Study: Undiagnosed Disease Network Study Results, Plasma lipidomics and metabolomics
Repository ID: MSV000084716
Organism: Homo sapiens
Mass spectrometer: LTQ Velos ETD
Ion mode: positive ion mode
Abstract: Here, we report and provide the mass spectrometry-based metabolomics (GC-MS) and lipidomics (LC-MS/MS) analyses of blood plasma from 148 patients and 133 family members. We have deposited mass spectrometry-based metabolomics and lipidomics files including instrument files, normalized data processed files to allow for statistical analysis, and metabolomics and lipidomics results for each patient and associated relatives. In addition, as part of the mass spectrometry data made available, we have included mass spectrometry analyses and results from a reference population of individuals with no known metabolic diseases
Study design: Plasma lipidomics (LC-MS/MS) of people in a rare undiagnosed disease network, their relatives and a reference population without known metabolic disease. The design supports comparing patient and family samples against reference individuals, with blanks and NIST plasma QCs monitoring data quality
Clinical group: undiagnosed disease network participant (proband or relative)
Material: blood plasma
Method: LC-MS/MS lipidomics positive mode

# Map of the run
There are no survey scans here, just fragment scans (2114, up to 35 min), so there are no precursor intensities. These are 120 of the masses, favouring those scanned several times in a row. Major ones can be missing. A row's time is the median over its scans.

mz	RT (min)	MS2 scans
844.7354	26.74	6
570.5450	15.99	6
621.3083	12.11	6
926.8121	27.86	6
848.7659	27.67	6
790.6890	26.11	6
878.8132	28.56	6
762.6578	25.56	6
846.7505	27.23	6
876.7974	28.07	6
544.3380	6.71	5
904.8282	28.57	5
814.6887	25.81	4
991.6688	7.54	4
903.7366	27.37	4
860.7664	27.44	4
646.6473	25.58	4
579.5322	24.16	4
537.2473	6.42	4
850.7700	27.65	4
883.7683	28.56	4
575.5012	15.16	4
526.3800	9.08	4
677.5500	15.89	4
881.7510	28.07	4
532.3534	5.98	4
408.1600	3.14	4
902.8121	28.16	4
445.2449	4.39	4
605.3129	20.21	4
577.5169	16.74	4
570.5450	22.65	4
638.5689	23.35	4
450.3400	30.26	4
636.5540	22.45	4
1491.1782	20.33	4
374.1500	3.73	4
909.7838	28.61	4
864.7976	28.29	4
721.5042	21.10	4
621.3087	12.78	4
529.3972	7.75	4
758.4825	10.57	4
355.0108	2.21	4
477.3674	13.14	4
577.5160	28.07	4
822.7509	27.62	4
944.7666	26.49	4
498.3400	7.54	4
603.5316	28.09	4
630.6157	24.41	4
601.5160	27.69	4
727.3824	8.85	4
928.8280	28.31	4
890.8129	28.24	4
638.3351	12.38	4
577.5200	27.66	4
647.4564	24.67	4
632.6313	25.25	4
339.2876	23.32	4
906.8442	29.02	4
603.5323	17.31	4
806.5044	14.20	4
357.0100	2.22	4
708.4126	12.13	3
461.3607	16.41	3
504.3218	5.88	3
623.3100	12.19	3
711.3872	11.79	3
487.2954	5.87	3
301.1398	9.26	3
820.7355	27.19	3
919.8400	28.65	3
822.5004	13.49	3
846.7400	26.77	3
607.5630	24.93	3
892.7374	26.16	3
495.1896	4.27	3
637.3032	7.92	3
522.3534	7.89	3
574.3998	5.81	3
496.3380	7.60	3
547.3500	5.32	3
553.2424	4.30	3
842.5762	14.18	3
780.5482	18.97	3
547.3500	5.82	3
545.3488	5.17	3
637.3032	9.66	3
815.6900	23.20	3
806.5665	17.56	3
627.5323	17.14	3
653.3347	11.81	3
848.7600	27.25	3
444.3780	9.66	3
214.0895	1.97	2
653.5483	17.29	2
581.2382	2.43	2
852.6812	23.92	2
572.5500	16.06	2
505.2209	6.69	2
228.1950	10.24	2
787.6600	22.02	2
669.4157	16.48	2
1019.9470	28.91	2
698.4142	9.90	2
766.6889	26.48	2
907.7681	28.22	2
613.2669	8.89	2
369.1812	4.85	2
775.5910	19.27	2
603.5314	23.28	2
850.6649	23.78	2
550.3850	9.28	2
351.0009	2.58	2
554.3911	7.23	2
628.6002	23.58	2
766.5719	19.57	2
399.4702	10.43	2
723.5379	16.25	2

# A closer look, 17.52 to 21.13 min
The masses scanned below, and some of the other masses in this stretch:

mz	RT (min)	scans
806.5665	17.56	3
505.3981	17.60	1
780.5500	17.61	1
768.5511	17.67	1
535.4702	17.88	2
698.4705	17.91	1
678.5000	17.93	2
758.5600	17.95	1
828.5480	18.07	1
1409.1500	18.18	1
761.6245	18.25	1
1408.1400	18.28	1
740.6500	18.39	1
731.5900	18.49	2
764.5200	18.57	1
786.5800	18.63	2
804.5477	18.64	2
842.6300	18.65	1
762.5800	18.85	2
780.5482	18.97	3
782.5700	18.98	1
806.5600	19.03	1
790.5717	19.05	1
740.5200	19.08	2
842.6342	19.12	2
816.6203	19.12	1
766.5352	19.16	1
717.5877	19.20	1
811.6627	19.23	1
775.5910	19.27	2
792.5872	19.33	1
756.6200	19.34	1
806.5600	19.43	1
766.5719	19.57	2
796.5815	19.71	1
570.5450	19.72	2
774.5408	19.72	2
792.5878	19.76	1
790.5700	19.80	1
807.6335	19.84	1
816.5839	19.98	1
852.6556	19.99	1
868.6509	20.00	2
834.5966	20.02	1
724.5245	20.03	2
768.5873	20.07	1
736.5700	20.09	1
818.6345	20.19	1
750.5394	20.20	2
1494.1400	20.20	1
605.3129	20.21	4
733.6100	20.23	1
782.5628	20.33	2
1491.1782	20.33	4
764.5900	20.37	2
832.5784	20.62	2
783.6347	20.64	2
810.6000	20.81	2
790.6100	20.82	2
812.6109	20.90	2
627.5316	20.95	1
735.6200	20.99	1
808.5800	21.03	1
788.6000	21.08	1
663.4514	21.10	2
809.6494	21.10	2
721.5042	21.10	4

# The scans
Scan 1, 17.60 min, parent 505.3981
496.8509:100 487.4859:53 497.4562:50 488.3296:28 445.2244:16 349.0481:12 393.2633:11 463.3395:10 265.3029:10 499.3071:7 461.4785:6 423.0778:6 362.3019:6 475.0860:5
Ion formula probably C30H53N2O4+. A better scan would help confirm this. Much of the strong signal is not assigned to this ion.

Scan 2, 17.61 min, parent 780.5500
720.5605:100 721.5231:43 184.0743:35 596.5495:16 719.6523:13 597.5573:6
The ion is C44H79NO8P+.

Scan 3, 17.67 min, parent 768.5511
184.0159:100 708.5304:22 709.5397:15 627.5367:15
Ion formula probably C43H79NO8P+.
Fragment ions:
  709.5397: C41H76NO6P+•
  708.5304: C41H75NO6P+ loss of C2H4O2
  184.0159: C7H7NO3P+

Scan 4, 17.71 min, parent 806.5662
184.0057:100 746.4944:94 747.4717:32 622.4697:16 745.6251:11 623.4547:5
Ion formula probably C46H81NO8P+. A better scan would help confirm this.

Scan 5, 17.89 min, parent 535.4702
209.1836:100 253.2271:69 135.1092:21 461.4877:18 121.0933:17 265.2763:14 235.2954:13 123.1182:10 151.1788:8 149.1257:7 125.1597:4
The ion is C34H63O4+. A better scan would help confirm this.

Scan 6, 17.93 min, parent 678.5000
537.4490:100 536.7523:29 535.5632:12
Likely inorganic or metal-containing ion. A better scan would help confirm this. (p = 0.52)

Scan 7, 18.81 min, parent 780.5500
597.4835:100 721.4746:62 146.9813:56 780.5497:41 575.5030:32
C42H80NNaO8P+; most likely C42H80NO8P as [M+Na]+. No structure assigned. (p = 0.82).
Fragment ions:
  780.5497: C42H80NNaO8P+ precursor
  721.4746: C39H71NaO8P+ loss of C3H9N
  575.5030: C37H67O4+
  146.9813: C2H5NaO4P+

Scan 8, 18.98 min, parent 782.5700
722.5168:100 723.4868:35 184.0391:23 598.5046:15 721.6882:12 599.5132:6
Ion formula probably C44H81NO8P+. A better scan would help confirm this.

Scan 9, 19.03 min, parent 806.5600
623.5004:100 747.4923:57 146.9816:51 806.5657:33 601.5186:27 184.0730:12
Ion formula probably C44H82NNaO8P+. (p = 0.74).
Fragment ions:
  806.5657: C44H82NNaO8P+ precursor
  747.4923: C41H73NaO8P+ loss of C3H9N
  601.5186: C39H69O4+
  146.9816: C2H5NaO4P+

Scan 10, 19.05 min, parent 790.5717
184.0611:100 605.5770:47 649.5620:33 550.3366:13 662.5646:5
Ion formula probably C46H81NO7P+. A better scan would help confirm this.

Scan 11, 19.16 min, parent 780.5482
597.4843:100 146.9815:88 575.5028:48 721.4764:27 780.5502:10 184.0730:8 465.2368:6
C42H80NNaO8P+; most likely C42H80NO8P as [M+Na]+. No structure assigned. (p = 0.83).
Fragment ions:
  780.5502: C42H80NNaO8P+ precursor
  721.4764: C39H71NaO8P+ loss of C3H9N
  575.5028: C37H67O4+
  465.2368: C23H39NaO6P+
  146.9815: C2H5NaO4P+

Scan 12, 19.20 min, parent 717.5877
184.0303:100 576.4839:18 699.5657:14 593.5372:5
Probably SM 35:1;O2, C40H81N2O6P, as [M+H]+. A better scan would help confirm this. (p = 0.76).
Fragment ions:
  593.5372: C33H74N2O4P+ loss of C7H8O2

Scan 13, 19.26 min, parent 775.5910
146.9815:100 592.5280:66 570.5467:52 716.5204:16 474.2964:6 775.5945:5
Ion formula probably C42H84N2O8P+. A better scan would help confirm this. (p = 0.73).
Fragment ions:
  775.5945: C42H84N2O8P+ precursor
  716.5204: C39H75NO8P+ loss of C3H9N
  592.5280: C37H70NO4+ loss of C5H14NO4P
  474.2964: C24H45NO6P+

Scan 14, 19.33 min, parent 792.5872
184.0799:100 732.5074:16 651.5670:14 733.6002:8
Ion formula probably C46H83NO7P+. A better scan would help confirm this.

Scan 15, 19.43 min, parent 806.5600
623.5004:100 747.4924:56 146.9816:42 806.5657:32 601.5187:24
Probably PC 36:3, C44H82NO8P, as [M+Na]+. (p = 0.83).
Fragment ions:
  806.5657: C44H82NNaO8P+ precursor
  747.4924: C41H73NaO8P+ loss of C3H9N
  601.5187: C39H69O4+
  146.9816: C2H5NaO4P+

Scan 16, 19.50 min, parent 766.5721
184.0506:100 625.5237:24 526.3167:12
Ion formula probably C44H81NO7P+. A better scan would help confirm this. (p = 0.88).
Fragment ions:
  184.0506: C12H8O2+•

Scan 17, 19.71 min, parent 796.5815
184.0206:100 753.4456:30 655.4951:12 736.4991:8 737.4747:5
Ion formula probably C45H83NO8P+.

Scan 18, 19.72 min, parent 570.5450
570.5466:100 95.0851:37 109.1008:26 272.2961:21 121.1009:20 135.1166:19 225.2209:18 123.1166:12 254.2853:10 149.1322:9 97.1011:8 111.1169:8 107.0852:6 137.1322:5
Small ions: 149.1322 C11H17+, 137.1322 C10H17+, 135.1166 C10H15+, 123.1166 C9H15+, 121.1009 C9H13+, 111.1169 C8H15+, 109.1008 C8H13+, 107.0852 C8H11+, 97.1011 C7H13+, 95.0851 C7H11+.

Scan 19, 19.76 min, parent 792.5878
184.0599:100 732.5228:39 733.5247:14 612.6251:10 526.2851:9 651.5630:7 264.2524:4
Ion formula probably C46H83NO7P+. A better scan would help confirm this. (p = 0.82).
Fragment ions:
  184.0599: C8H10NO4+

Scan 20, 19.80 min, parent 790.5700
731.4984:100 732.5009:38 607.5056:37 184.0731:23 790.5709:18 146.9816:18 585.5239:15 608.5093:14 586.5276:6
C44H82NNaO7P+; most likely C44H82NO7P as [M+Na]+. No structure assigned. (p = 0.73).
Fragment ions:
  790.5709: C44H82NNaO7P+ precursor
  731.4984: C41H73NaO7P+ loss of C3H9N
  585.5239: C39H69O3+
  146.9816: C2H5NaO4P+

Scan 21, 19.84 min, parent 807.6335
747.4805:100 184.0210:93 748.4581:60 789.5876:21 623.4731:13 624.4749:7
Ion formula probably C47H88N2O6P+. A better scan would help confirm this. Much of the strong signal is not assigned to this ion.

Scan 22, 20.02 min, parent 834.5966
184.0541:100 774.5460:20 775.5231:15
The ion is C48H85NO8P+. A better scan would help confirm this. Much of the strong signal is not assigned to this ion.

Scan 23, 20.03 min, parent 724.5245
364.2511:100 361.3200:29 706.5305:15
Ion formula probably C41H75NO7P+. (p = 0.66) Class: Glycerophospholipids.

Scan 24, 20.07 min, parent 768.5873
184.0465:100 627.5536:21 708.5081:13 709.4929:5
Ion formula probably C44H83NO7P+.

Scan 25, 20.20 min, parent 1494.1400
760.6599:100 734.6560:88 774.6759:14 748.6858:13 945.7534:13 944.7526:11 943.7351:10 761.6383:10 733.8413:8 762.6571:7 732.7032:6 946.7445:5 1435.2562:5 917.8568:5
Ion formula probably C80H164N2NaO16P2+. Another ion of the same compound would help confirm this. Much of the strong signal is not assigned to this ion.

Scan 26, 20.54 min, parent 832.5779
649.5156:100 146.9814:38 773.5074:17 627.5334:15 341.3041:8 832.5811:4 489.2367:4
Tentatively the lipid PC 38:4 (C46H84NO8P, [M+Na]+). (p = 0.50).
Fragment ions:
  832.5811: C46H84NNaO8P+ precursor
  773.5074: C43H75NaO8P+ loss of C3H9N
  627.5334: C41H71O4+
  489.2367: C25H39NaO6P+
  341.3041: C21H41O3+
  146.9814: C2H5NaO4P+

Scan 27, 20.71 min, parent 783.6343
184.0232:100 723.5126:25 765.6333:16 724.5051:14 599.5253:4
Ion formula probably C45H88N2O6P+. A better scan would help confirm this.

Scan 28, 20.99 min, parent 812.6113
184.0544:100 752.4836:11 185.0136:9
Ion formula probably C44H88NNaO8P+.

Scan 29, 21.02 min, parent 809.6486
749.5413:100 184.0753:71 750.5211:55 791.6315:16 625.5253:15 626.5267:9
Ion formula probably C47H90N2O6P+. A better scan would help confirm this. Much of the strong signal is not assigned to this ion.

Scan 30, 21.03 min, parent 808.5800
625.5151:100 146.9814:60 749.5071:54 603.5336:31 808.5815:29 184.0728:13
Ion formula probably C44H84NNaO8P+. (p = 0.64). Class: Glycerophospholipids.
Fragment ions:
  808.5815: C44H84NNaO8P+ precursor
  749.5071: C41H75NaO8P+ loss of C3H9N
  603.5336: C39H71O4+
  146.9814: C2H5NaO4P+

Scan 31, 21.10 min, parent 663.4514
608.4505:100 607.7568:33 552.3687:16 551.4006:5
The ion is C42H64O4P+. A better scan would help confirm this. Much of the strong signal is not assigned to this ion.

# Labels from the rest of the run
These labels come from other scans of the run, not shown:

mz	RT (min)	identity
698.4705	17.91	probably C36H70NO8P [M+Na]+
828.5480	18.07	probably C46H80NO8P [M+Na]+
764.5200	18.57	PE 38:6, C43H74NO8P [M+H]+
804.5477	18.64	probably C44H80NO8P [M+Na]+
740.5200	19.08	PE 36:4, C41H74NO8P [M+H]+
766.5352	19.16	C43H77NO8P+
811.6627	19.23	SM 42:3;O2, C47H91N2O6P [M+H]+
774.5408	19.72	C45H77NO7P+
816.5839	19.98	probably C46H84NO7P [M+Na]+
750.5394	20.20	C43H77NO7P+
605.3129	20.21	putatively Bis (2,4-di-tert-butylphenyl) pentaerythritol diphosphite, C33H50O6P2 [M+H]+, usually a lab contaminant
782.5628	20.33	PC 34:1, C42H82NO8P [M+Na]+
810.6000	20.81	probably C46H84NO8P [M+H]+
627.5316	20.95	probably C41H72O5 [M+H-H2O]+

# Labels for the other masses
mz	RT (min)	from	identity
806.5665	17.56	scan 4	tentatively C46H81NO8P+
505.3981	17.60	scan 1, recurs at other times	tentatively C30H53N2O4+ (the spectrum may be mixed) (perhaps background, or a peak's tail)
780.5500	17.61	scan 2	probably C44H79NO8P+
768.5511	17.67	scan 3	tentatively C43H79NO8P+
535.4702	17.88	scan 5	probably C34H63O4+
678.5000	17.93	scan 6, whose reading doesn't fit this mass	no label
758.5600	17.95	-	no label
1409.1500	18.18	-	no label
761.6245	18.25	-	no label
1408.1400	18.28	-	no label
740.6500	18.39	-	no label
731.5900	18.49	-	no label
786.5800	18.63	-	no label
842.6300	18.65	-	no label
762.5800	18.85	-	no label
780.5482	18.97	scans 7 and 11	probably C42H80NO8P [M+Na]+
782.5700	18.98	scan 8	tentatively C44H81NO8P+
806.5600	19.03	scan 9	tentatively C44H82NNaO8P+
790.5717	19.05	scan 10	tentatively C46H81NO7P+
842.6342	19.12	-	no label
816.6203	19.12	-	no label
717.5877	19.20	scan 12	likely SM 35:1;O2, C40H81N2O6P [M+H]+
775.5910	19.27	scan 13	tentatively C42H84N2O8P+
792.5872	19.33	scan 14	tentatively C46H83NO7P+
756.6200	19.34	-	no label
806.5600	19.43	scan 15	likely PC 36:3, C44H82NO8P [M+Na]+
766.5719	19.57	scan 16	tentatively C44H81NO7P+
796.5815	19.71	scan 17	tentatively C45H83NO8P+
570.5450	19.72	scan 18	no label
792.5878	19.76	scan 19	tentatively C46H83NO7P+
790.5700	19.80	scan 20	probably C44H82NO7P [M+Na]+
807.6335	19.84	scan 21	tentatively C47H88N2O6P+ (the spectrum may be mixed)
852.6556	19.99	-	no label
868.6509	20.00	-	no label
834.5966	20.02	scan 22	probably C48H85NO8P+ (the spectrum may be mixed)
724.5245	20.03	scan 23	tentatively C41H75NO7P+
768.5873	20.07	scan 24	tentatively C44H83NO7P+
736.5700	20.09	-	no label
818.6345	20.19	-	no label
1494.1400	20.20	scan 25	tentatively C80H164N2NaO16P2+ (the spectrum may be mixed)
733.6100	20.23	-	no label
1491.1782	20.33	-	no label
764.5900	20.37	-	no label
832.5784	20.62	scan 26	tentatively PC 38:4, C46H84NO8P [M+Na]+
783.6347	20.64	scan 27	tentatively C45H88N2O6P+
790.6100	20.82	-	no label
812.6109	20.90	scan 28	tentatively C44H88NNaO8P+
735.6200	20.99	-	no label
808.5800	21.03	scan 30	tentatively C44H84NNaO8P+
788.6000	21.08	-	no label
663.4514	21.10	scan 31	probably C42H64O4P+ (the spectrum may be mixed)
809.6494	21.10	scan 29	tentatively C47H90N2O6P+ (the spectrum may be mixed)
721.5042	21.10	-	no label